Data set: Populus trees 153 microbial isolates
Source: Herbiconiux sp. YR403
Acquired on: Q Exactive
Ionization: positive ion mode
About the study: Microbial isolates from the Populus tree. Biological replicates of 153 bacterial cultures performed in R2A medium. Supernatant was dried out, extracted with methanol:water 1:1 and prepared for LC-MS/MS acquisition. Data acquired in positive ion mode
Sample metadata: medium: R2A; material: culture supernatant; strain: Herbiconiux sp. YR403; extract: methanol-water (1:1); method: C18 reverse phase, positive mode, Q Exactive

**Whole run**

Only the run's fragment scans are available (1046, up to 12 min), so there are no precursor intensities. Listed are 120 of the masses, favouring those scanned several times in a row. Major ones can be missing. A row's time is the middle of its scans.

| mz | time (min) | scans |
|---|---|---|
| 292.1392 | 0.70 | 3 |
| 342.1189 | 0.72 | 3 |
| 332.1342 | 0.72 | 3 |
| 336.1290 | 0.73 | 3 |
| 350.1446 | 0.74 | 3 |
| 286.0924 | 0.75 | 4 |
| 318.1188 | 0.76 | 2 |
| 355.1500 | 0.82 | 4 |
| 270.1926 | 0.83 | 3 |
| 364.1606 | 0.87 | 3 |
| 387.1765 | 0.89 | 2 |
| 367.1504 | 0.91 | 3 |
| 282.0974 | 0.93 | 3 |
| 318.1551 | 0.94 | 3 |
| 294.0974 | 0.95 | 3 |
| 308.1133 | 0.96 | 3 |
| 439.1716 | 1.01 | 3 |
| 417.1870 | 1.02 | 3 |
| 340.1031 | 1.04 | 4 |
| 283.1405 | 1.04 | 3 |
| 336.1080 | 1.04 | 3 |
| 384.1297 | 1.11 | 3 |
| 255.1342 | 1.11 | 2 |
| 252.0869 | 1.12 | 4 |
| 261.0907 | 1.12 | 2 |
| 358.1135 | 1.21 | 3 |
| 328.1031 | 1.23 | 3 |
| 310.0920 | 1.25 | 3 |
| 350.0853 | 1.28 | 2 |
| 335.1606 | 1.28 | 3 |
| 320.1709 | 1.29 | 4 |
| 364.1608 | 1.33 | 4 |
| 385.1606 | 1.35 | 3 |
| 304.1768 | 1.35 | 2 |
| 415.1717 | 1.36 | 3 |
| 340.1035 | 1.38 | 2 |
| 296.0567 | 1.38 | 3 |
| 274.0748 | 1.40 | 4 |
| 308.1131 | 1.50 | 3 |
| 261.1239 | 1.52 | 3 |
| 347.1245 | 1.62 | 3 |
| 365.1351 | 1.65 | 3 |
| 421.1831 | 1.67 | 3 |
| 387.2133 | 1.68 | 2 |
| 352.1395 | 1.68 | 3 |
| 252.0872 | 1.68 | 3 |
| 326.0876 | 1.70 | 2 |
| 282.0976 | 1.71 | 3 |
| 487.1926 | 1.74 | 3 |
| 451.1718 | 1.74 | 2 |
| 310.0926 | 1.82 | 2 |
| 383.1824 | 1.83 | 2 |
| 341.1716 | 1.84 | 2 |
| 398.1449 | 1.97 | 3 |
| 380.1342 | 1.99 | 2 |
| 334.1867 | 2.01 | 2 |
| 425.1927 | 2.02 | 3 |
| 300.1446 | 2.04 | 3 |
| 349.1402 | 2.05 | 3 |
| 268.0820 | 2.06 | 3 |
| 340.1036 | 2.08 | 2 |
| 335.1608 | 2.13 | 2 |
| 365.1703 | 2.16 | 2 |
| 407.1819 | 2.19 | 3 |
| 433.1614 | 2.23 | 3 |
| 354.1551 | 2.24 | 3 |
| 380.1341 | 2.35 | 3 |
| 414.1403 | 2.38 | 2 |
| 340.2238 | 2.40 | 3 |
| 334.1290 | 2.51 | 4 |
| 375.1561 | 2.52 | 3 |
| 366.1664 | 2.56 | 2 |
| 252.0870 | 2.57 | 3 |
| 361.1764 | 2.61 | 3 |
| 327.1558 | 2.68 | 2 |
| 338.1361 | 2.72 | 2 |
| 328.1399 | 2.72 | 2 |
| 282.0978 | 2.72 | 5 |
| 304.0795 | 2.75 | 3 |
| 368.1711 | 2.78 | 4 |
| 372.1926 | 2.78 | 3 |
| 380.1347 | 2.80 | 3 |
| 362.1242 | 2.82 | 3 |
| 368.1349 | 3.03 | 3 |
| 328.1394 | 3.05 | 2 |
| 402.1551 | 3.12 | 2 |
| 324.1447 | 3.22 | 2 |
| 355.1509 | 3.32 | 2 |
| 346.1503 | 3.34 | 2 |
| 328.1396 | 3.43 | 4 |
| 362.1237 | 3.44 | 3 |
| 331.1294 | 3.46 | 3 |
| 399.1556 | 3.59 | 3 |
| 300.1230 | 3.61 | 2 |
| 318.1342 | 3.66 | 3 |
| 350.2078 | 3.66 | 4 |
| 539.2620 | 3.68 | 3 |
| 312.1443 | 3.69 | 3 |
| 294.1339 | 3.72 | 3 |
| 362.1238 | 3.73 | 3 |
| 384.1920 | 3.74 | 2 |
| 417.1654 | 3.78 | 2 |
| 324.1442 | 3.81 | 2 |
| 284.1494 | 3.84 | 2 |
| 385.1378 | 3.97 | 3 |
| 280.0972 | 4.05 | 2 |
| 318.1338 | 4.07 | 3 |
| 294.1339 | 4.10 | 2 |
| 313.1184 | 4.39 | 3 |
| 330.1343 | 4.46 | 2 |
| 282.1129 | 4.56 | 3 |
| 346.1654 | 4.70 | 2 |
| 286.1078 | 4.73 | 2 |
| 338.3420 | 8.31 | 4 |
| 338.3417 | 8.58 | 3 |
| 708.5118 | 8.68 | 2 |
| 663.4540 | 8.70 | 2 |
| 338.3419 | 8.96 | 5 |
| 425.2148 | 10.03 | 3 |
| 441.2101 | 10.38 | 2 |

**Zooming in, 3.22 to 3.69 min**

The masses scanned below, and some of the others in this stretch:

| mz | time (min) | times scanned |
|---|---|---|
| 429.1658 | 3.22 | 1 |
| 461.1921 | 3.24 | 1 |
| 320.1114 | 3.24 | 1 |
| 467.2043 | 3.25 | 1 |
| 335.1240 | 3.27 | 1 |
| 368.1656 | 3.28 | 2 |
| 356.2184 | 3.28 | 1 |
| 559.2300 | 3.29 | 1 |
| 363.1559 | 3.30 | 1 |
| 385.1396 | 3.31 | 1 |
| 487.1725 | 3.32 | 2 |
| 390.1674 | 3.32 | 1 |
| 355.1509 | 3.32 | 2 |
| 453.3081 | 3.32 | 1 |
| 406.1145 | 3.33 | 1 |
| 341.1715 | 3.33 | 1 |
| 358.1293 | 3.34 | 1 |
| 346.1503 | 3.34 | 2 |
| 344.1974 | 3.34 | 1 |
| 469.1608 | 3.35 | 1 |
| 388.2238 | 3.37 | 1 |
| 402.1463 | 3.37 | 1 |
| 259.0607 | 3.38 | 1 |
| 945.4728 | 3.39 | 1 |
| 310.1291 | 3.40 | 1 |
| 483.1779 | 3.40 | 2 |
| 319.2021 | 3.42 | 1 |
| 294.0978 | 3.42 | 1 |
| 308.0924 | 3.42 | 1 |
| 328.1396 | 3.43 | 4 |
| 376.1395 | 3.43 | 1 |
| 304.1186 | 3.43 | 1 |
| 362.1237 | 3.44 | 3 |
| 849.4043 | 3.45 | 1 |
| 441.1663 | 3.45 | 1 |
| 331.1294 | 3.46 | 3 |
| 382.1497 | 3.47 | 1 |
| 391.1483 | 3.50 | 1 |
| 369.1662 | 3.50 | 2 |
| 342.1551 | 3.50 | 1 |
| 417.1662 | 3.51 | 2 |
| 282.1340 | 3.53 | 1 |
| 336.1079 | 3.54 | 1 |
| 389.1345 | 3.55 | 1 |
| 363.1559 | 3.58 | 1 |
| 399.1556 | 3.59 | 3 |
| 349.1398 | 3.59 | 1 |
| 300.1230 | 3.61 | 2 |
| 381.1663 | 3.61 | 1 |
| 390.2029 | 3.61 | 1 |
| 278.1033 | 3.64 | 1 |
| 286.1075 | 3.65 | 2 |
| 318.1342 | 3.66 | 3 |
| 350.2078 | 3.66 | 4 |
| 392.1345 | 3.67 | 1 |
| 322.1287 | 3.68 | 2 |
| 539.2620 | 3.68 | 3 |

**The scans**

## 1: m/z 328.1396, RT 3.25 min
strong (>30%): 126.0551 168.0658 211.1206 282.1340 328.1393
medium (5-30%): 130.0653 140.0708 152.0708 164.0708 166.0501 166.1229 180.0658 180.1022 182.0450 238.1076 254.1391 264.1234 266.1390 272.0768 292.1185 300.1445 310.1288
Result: The ion is C15H22NO7+.
Peak formulas, by exact mass: m/z 328.1393 C15H22NO7+ precursor; m/z 310.1288 C15H20NO6+; m/z 300.1445 C14H22NO6+; m/z 292.1185 C15H18NO5+; m/z 282.1340 C14H20NO5+; m/z 272.0768 C11H14NO7+; m/z 266.1390 C14H20NO4+; m/z 264.1234 C14H18NO4+; m/z 254.1391 C13H20NO4+; m/z 238.1076 C12H16NO4+; m/z 211.1206 C11H17NO3+•; m/z 182.0450 C8H8NO4+; m/z 180.1022 C10H14NO2+; m/z 180.0658 C9H10NO3+; m/z 168.0658 C8H10NO3+; m/z 166.1229 C10H16NO+; m/z 166.0501 C8H8NO3+; m/z 164.0708 C9H10NO2+; m/z 152.0708 C8H10NO2+; m/z 140.0708 C7H10NO2+; m/z 130.0653 C9H8N+

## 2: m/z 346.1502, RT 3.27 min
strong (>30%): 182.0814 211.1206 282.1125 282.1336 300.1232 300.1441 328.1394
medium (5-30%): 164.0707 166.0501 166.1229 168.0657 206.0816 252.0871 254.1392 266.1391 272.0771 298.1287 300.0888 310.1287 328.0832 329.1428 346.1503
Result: Ion C15H24NO8+, likely [M+H]+ of C15H23NO8; structure open. Likely class: Carboxylic acids and derivatives.
Peak formulas, by exact mass: m/z 346.1503 C15H24NO8+ precursor; m/z 328.1394 C15H22NO7+; m/z 310.1287 C15H20NO6+; m/z 300.1441 C14H22NO6+; m/z 298.1287 C14H20NO6+; m/z 282.1336 C14H20NO5+; m/z 272.0771 C11H14NO7+; m/z 266.1391 C14H20NO4+; m/z 254.1392 C13H20NO4+; m/z 252.0871 C12H14NO5+; m/z 211.1206 C11H17NO3+•; m/z 182.0814 C9H12NO3+; m/z 168.0657 C8H10NO3+; m/z 166.1229 C10H16NO+; m/z 166.0501 C8H8NO3+; m/z 164.0707 C9H10NO2+

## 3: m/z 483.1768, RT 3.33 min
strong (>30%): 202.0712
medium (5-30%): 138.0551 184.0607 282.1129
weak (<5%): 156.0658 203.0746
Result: Formula candidates: C25H27N2O8+ 0.80. Assuming C25H27N2O8+: assigned ions: 282.1129 C17H16NO3+, 202.0712 C8H12NO5+, 184.0607 C8H10NO4+, 156.0658 C7H10NO3+, 138.0551 C7H8NO2+. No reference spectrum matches.

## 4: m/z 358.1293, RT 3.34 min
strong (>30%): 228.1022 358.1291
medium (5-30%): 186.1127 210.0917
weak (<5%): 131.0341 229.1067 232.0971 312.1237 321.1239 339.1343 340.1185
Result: Formula candidates: C19H20NO6+ 0.84; C14H25NNaO6S+ 0.13. The first would be C19H19NO6 as [M+H]+. Assuming C19H20NO6+: fragment formulas: 340.1185 C19H18NO5+, 312.1237 C18H18NO4+, 232.0971 C13H14NO3+, 228.1022 C14H14NO2+, 210.0917 C14H12NO+, 131.0341 C5H7O4+. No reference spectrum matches.

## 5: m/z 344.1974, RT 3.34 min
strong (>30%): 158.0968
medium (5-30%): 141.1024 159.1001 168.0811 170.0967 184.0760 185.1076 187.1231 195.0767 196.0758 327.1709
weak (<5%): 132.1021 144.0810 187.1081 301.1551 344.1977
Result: Ion C19H26N3O3+, likely [M+H]+ of C19H25N3O3; structure open.
Ranked candidates for C19H25N3O3 [M+H]+: CCC(C)C(NC(=O)C1Cc2c([nH]c3ccccc23)C(C)N1)C(=O)O (in silico), p=0.11; CC(C)CC(NC(=O)C1Cc2c([nH]c3ccccc23)C(C)N1)C(=O)O (in silico), p=0.03; not listed, p=0.86
Peak formulas, by exact mass: m/z 344.1977 C19H26N3O3+ precursor; m/z 327.1709 C19H23N2O3+; m/z 301.1551 C17H21N2O3+; m/z 196.0758 C13H10NO+; m/z 195.0767 C9H11N2O3+; m/z 187.1231 C12H15N2+; m/z 187.1081 C8H15N2O3+; m/z 185.1076 C12H13N2+; m/z 184.0760 C12H10NO+; m/z 170.0967 C12H12N+; m/z 168.0811 C12H10N+; m/z 158.0968 C11H12N+; m/z 144.0810 C10H10N+; m/z 141.1024 C7H13N2O+; m/z 132.1021 C6H14NO2+

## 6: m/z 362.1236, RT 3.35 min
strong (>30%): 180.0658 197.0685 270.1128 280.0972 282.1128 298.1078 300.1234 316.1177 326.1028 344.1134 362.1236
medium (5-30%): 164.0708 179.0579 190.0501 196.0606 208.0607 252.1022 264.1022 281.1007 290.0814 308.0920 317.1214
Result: Ion C18H20NO7+, likely [M+H]+ of C18H19NO7; structure open.
Peak formulas, by exact mass: m/z 362.1236 C18H20NO7+ precursor; m/z 344.1134 C18H18NO6+; m/z 326.1028 C18H16NO5+; m/z 316.1177 C17H18NO5+; m/z 308.0920 C18H14NO4+; m/z 300.1234 C17H18NO4+; m/z 298.1078 C17H16NO4+; m/z 290.0814 C18H12NO3+; m/z 282.1128 C17H16NO3+; m/z 280.0972 C17H14NO3+; m/z 270.1128 C16H16NO3+; m/z 264.1022 C17H14NO2+; m/z 252.1022 C16H14NO2+; m/z 208.0607 C10H10NO4+; m/z 197.0685 C9H11NO4+•; m/z 196.0606 C9H10NO4+; m/z 190.0501 C10H8NO3+; m/z 180.0658 C9H10NO3+; m/z 179.0579 C9H9NO3+•; m/z 164.0708 C9H10NO2+

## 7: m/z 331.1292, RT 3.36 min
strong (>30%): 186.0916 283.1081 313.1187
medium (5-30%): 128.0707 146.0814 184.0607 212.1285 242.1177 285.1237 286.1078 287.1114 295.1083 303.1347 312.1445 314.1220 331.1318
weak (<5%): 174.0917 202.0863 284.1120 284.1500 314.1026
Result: Ion C17H19N2O5+, likely [M+H]+ of C17H18N2O5; structure open.
Peak formulas, by exact mass: m/z 331.1318 C17H19N2O5+ precursor; m/z 314.1026 C17H16NO5+; m/z 313.1187 C17H17N2O4+; m/z 303.1347 C16H19N2O4+; m/z 295.1083 C17H15N2O3+; m/z 286.1078 C16H16NO4+; m/z 285.1237 C16H17N2O3+; m/z 283.1081 C16H15N2O3+; m/z 242.1177 C15H16NO2+; m/z 202.0863 C12H12NO2+; m/z 186.0916 C12H12NO+; m/z 184.0607 C8H10NO4+; m/z 174.0917 C11H12NO+; m/z 146.0814 C6H12NO3+; m/z 128.0707 C6H10NO2+

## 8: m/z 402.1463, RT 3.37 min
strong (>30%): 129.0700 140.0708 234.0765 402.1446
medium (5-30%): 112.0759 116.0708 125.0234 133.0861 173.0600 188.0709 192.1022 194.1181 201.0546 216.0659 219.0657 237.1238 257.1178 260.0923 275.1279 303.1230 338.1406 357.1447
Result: Small ions: 140.0708 C7H10NO2+, 133.0861 C6H13O3+, 129.0700 C10H9+, 125.0234 C6H5O3+, 116.0708 C5H10NO2+, 112.0759 C6H10NO+. No formula scored well. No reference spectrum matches.

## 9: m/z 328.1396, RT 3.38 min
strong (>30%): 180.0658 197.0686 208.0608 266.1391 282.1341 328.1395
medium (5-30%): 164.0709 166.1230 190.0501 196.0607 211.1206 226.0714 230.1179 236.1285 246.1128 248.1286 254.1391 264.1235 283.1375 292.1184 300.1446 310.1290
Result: The ion is C15H22NO7+.
Peak formulas, by exact mass: m/z 328.1395 C15H22NO7+ precursor; m/z 310.1290 C15H20NO6+; m/z 300.1446 C14H22NO6+; m/z 292.1184 C15H18NO5+; m/z 282.1341 C14H20NO5+; m/z 266.1391 C14H20NO4+; m/z 264.1235 C14H18NO4+; m/z 254.1391 C13H20NO4+; m/z 248.1286 C14H18NO3+; m/z 246.1128 C14H16NO3+; m/z 236.1285 C13H18NO3+; m/z 230.1179 C14H16NO2+; m/z 226.0714 C10H12NO5+; m/z 211.1206 C11H17NO3+•; m/z 208.0608 C10H10NO4+; m/z 197.0686 C9H11NO4+•; m/z 196.0607 C9H10NO4+; m/z 180.0658 C9H10NO3+; m/z 166.1230 C10H16NO+; m/z 164.0709 C9H10NO2+

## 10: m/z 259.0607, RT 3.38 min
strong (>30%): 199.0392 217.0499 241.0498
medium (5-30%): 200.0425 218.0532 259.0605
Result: The ion is C14H11O5+.
Peak formulas, by exact mass: m/z 259.0605 C14H11O5+ precursor; m/z 241.0498 C14H9O4+; m/z 217.0499 C12H9O4+; m/z 199.0392 C12H7O3+

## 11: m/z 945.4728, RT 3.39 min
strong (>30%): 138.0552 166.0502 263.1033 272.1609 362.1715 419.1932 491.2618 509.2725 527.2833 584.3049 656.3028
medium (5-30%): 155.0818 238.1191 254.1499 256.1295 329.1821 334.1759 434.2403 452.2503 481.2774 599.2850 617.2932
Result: Small ions: 155.0818 C7H11N2O2+, 138.0552 C7H8NO2+. No formula scored well. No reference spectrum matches.

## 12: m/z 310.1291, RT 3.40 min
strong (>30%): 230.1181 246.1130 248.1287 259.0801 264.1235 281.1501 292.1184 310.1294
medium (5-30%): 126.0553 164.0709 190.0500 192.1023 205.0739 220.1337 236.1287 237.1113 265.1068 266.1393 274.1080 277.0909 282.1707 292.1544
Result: The ion is C15H20NO6+.
Peak formulas, by exact mass: m/z 310.1294 C15H20NO6+ precursor; m/z 292.1184 C15H18NO5+; m/z 274.1080 C15H16NO4+; m/z 266.1393 C14H20NO4+; m/z 265.1068 C14H17O5+; m/z 264.1235 C14H18NO4+; m/z 248.1287 C14H18NO3+; m/z 246.1130 C14H16NO3+; m/z 236.1287 C13H18NO3+; m/z 230.1181 C14H16NO2+; m/z 220.1337 C13H18NO2+; m/z 205.0739 C11H11NO3+•; m/z 192.1023 C11H14NO2+; m/z 190.0500 C10H8NO3+; m/z 164.0709 C9H10NO2+

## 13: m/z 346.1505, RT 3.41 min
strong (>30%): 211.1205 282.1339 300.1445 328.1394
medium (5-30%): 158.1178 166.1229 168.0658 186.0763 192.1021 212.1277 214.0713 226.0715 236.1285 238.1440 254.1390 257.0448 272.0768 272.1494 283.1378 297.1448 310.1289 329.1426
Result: Ion C15H24NO8+, likely [M+H]+ of C15H23NO8; structure open.
Peak formulas, by exact mass: m/z 328.1394 C15H22NO7+; m/z 310.1289 C15H20NO6+; m/z 300.1445 C14H22NO6+; m/z 282.1339 C14H20NO5+; m/z 272.1494 C13H22NO5+; m/z 272.0768 C11H14NO7+; m/z 254.1390 C13H20NO4+; m/z 238.1440 C13H20NO3+; m/z 236.1285 C13H18NO3+; m/z 226.0715 C10H12NO5+; m/z 214.0713 C9H12NO5+; m/z 212.1277 C11H18NO3+; m/z 211.1205 C11H17NO3+•; m/z 192.1021 C11H14NO2+; m/z 186.0763 C8H12NO4+; m/z 168.0658 C8H10NO3+; m/z 166.1229 C10H16NO+; m/z 158.1178 C8H16NO2+

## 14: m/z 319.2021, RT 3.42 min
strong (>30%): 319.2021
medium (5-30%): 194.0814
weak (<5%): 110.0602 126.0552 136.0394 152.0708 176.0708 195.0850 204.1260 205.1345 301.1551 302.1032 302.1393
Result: Formula candidates: C18H27N2O3+ 0.76. The first would be C18H26N2O3 as [M+H]+. Assuming C18H27N2O3+: fragments: 205.1345 C12H17N2O+, 194.0814 C10H12NO3+, 176.0708 C10H10NO2+, 152.0708 C8H10NO2+, 136.0394 C7H6NO2+, 110.0602 C6H8NO+. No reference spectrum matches.

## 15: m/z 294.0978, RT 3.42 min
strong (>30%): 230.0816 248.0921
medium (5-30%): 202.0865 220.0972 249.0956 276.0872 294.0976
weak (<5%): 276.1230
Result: Ion C14H16NO6+, likely [M+H]+ of C14H15NO6; structure open.
Peak formulas, by exact mass: m/z 294.0976 C14H16NO6+ precursor; m/z 276.0872 C14H14NO5+; m/z 248.0921 C13H14NO4+; m/z 230.0816 C13H12NO3+; m/z 220.0972 C12H14NO3+; m/z 202.0865 C12H12NO2+

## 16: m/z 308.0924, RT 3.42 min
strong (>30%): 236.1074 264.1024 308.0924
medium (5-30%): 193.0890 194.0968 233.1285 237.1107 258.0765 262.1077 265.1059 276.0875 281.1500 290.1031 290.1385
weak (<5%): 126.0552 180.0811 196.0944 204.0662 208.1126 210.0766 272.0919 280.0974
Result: Mass differences fit CO2 to 264.1024. Formula candidates: C18H14NO4+ 0.42. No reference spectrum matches.

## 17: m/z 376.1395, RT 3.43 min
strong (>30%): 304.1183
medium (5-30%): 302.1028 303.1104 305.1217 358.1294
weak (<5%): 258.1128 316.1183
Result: Ion formula probably C19H22NO7+.
Peak formulas, by exact mass: m/z 358.1294 C19H20NO6+; m/z 316.1183 C17H18NO5+; m/z 304.1183 C16H18NO5+; m/z 303.1104 C16H17NO5+•; m/z 302.1028 C16H16NO5+; m/z 258.1128 C15H16NO3+

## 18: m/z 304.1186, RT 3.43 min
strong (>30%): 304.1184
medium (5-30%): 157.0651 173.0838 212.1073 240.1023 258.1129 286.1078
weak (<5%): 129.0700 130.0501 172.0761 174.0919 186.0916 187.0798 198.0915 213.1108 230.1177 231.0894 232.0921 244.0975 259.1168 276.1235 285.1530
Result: Ion formula probably C16H18NO5+.
Peak formulas, by exact mass: m/z 304.1184 C16H18NO5+ precursor; m/z 286.1078 C16H16NO4+; m/z 276.1235 C15H18NO4+; m/z 258.1129 C15H16NO3+; m/z 244.0975 C14H14NO3+; m/z 240.1023 C15H14NO2+; m/z 231.0894 C13H13NO3+•; m/z 230.1177 C14H16NO2+; m/z 212.1073 C14H14NO+; m/z 198.0915 C13H12NO+; m/z 186.0916 C12H12NO+; m/z 174.0919 C11H12NO+; m/z 173.0838 C11H11NO+•; m/z 172.0761 C11H10NO+; m/z 157.0651 C11H9O+; m/z 130.0501 C5H8NO3+; m/z 129.0700 C10H9+

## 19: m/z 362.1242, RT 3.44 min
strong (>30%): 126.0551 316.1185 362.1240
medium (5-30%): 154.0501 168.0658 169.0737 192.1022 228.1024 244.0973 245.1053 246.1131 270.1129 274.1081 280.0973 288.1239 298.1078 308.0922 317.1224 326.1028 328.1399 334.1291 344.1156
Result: Ion C18H20NO7+, likely [M+H]+ of C18H19NO7; structure open.
Peak formulas, by exact mass: m/z 362.1240 C18H20NO7+ precursor; m/z 334.1291 C17H20NO6+; m/z 326.1028 C18H16NO5+; m/z 316.1185 C17H18NO5+; m/z 308.0922 C18H14NO4+; m/z 298.1078 C17H16NO4+; m/z 288.1239 C16H18NO4+; m/z 280.0973 C17H14NO3+; m/z 274.1081 C15H16NO4+; m/z 270.1129 C16H16NO3+; m/z 246.1131 C14H16NO3+; m/z 245.1053 C14H15NO3+•; m/z 244.0973 C14H14NO3+; m/z 228.1024 C14H14NO2+; m/z 192.1022 C11H14NO2+; m/z 168.0658 C8H10NO3+; m/z 154.0501 C7H8NO3+

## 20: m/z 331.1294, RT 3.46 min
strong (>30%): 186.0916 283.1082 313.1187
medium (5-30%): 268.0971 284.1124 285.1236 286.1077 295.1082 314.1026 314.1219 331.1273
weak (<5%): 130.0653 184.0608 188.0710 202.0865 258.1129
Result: Ion C17H19N2O5+, likely [M+H]+ of C17H18N2O5; structure open.
Peak formulas, by exact mass: m/z 331.1273 C17H19N2O5+ precursor; m/z 314.1026 C17H16NO5+; m/z 313.1187 C17H17N2O4+; m/z 295.1082 C17H15N2O3+; m/z 286.1077 C16H16NO4+; m/z 285.1236 C16H17N2O3+; m/z 283.1082 C16H15N2O3+; m/z 268.0971 C16H14NO3+; m/z 258.1129 C15H16NO3+; m/z 202.0865 C12H12NO2+; m/z 188.0710 C11H10NO2+; m/z 186.0916 C12H12NO+; m/z 184.0608 C8H10NO4+; m/z 130.0653 C9H8N+

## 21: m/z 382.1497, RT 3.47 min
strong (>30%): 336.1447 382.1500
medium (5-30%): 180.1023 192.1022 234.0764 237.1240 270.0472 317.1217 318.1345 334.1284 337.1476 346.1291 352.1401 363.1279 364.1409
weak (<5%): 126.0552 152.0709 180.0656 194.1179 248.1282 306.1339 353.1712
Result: Ion C18H24NO8+, likely [M+H]+ of C18H23NO8; structure open.
Peak formulas, by exact mass: m/z 382.1500 C18H24NO8+ precursor; m/z 352.1401 C17H22NO7+; m/z 346.1291 C18H20NO6+; m/z 336.1447 C17H22NO6+; m/z 334.1284 C17H20NO6+; m/z 318.1345 C17H20NO5+; m/z 306.1339 C16H20NO5+; m/z 248.1282 C14H18NO3+; m/z 234.0764 C12H12NO4+; m/z 194.1179 C11H16NO2+; m/z 192.1022 C11H14NO2+; m/z 180.1023 C10H14NO2+; m/z 180.0656 C9H10NO3+; m/z 152.0709 C8H10NO2+

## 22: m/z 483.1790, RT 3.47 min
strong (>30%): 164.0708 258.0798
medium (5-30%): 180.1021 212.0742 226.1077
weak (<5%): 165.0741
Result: Formula candidates: C22H31N2O8S+ 0.19. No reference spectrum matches.

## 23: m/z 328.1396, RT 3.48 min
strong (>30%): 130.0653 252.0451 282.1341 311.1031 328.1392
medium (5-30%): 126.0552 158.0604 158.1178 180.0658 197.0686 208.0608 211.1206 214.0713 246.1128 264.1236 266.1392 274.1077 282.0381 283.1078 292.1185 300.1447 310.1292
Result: Ion formula probably C15H22NO7+. Likely class: Carboxylic acids and derivatives.
Peak formulas, by exact mass: m/z 328.1392 C15H22NO7+ precursor; m/z 310.1292 C15H20NO6+; m/z 300.1447 C14H22NO6+; m/z 292.1185 C15H18NO5+; m/z 282.1341 C14H20NO5+; m/z 274.1077 C15H16NO4+; m/z 266.1392 C14H20NO4+; m/z 264.1236 C14H18NO4+; m/z 246.1128 C14H16NO3+; m/z 214.0713 C9H12NO5+; m/z 211.1206 C11H17NO3+•; m/z 208.0608 C10H10NO4+; m/z 197.0686 C9H11NO4+•; m/z 180.0658 C9H10NO3+; m/z 158.1178 C8H16NO2+; m/z 158.0604 C10H8NO+; m/z 130.0653 C9H8N+

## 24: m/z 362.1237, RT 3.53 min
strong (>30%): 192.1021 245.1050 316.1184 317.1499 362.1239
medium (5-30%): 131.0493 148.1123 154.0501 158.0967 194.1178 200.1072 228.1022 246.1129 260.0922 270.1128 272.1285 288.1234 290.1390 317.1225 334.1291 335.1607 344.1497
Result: Ion C18H20NO7+, likely [M+H]+ of C18H19NO7; structure open.
Peak formulas, by exact mass: m/z 362.1239 C18H20NO7+ precursor; m/z 334.1291 C17H20NO6+; m/z 316.1184 C17H18NO5+; m/z 290.1390 C16H20NO4+; m/z 288.1234 C16H18NO4+; m/z 272.1285 C16H18NO3+; m/z 270.1128 C16H16NO3+; m/z 260.0922 C14H14NO4+; m/z 246.1129 C14H16NO3+; m/z 245.1050 C14H15NO3+•; m/z 228.1022 C14H14NO2+; m/z 200.1072 C13H14NO+; m/z 194.1178 C11H16NO2+; m/z 192.1021 C11H14NO2+; m/z 158.0967 C11H12N+; m/z 154.0501 C7H8NO3+; m/z 148.1123 C10H14N+; m/z 131.0493 C9H7O+

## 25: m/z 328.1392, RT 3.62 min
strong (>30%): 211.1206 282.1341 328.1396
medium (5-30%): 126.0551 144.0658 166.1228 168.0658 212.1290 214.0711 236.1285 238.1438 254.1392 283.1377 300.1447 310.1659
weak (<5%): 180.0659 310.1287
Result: Ion C15H22NO7+, likely [M+H]+ of C15H21NO7; structure open.
Peak formulas, by exact mass: m/z 328.1396 C15H22NO7+ precursor; m/z 310.1287 C15H20NO6+; m/z 300.1447 C14H22NO6+; m/z 282.1341 C14H20NO5+; m/z 254.1392 C13H20NO4+; m/z 238.1438 C13H20NO3+; m/z 236.1285 C13H18NO3+; m/z 214.0711 C9H12NO5+; m/z 212.1290 C11H18NO3+; m/z 211.1206 C11H17NO3+•; m/z 180.0659 C9H10NO3+; m/z 168.0658 C8H10NO3+; m/z 166.1228 C10H16NO+; m/z 144.0658 C6H10NO3+

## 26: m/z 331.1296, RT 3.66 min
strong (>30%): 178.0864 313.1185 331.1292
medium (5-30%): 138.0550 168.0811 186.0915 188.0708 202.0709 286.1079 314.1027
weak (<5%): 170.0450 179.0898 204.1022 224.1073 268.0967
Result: Ion formula probably C17H19N2O5+.
Peak formulas, by exact mass: m/z 331.1292 C17H19N2O5+ precursor; m/z 314.1027 C17H16NO5+; m/z 313.1185 C17H17N2O4+; m/z 286.1079 C16H16NO4+; m/z 268.0967 C16H14NO3+; m/z 224.1073 C15H14NO+; m/z 204.1022 C12H14NO2+; m/z 202.0709 C8H12NO5+; m/z 188.0708 C11H10NO2+; m/z 186.0915 C12H12NO+; m/z 178.0864 C10H12NO2+; m/z 170.0450 C7H8NO4+; m/z 168.0811 C12H10N+; m/z 138.0550 C7H8NO2+

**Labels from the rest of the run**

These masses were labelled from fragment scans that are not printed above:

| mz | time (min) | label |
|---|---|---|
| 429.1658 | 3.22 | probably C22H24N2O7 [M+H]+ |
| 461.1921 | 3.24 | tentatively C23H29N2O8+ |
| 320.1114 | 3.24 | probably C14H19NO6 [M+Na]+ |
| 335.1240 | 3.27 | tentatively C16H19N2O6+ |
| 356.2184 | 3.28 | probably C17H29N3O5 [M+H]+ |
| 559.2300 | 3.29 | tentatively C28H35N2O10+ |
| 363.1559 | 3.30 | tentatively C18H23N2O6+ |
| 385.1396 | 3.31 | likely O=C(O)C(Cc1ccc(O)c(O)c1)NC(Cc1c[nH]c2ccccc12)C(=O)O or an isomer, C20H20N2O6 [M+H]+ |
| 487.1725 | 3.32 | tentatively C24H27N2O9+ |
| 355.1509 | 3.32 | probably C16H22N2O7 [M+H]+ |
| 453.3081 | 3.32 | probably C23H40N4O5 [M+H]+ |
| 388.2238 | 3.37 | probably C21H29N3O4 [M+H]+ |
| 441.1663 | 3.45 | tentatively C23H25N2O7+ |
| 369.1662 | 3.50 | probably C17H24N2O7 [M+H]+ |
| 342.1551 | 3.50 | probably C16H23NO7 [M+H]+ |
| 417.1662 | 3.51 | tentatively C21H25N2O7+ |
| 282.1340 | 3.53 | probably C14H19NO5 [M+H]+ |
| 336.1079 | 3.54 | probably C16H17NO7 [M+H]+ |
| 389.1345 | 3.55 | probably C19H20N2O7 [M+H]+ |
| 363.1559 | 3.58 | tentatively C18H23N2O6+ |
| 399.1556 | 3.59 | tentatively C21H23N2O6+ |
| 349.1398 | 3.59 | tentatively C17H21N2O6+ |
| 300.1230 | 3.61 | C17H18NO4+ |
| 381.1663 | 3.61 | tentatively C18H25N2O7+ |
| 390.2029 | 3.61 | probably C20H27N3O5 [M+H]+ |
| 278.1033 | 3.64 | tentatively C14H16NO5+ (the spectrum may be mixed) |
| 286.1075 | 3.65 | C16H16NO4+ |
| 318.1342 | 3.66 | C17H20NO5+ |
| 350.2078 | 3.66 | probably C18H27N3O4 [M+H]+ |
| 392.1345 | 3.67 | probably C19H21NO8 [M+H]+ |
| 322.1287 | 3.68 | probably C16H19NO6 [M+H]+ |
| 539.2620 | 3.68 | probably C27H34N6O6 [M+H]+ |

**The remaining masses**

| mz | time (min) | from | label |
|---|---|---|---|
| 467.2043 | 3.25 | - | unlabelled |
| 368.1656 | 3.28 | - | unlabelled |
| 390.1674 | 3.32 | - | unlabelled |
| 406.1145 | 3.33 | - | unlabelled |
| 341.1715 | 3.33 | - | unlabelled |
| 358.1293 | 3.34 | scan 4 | unlabelled |
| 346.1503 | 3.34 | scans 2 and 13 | probably C15H23NO8 [M+H]+ |
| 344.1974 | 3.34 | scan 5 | probably C19H25N3O3 [M+H]+ |
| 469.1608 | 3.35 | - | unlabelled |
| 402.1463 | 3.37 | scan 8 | unlabelled |
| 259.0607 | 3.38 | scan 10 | C14H11O5+ |
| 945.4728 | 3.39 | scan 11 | unlabelled |
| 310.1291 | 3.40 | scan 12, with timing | probably [M+H-H2O]+ of the molecule that gives 328.1396 (C15H21NO7) |
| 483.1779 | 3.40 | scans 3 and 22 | unlabelled |
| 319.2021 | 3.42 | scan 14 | unlabelled |
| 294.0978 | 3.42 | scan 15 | probably C14H15NO6 [M+H]+ |
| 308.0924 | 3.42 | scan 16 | unlabelled |
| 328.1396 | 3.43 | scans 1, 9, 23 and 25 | probably C15H21NO7 [M+H]+ |
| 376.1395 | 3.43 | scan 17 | tentatively C19H22NO7+ |
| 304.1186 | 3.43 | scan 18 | tentatively C16H18NO5+ |
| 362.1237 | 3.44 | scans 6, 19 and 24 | probably C18H19NO7 [M+H]+ |
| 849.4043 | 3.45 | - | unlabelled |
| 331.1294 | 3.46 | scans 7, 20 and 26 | probably C17H18N2O5 [M+H]+ |
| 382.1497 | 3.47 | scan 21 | probably C18H23NO8 [M+H]+ |
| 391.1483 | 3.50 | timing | probably [M+Na]+ of the molecule that gives 369.1662 (C17H24N2O7) |

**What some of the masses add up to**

- At 3.43 min, 2 masses probably come from one molecule, C15H21NO7: 328.1396 [M+H]+ and 310.1291 [M+H-H2O]+.
- At 3.50 min, 2 masses probably come from one molecule, C17H24N2O7: 369.1662 [M+H]+ and 391.1483 [M+Na]+.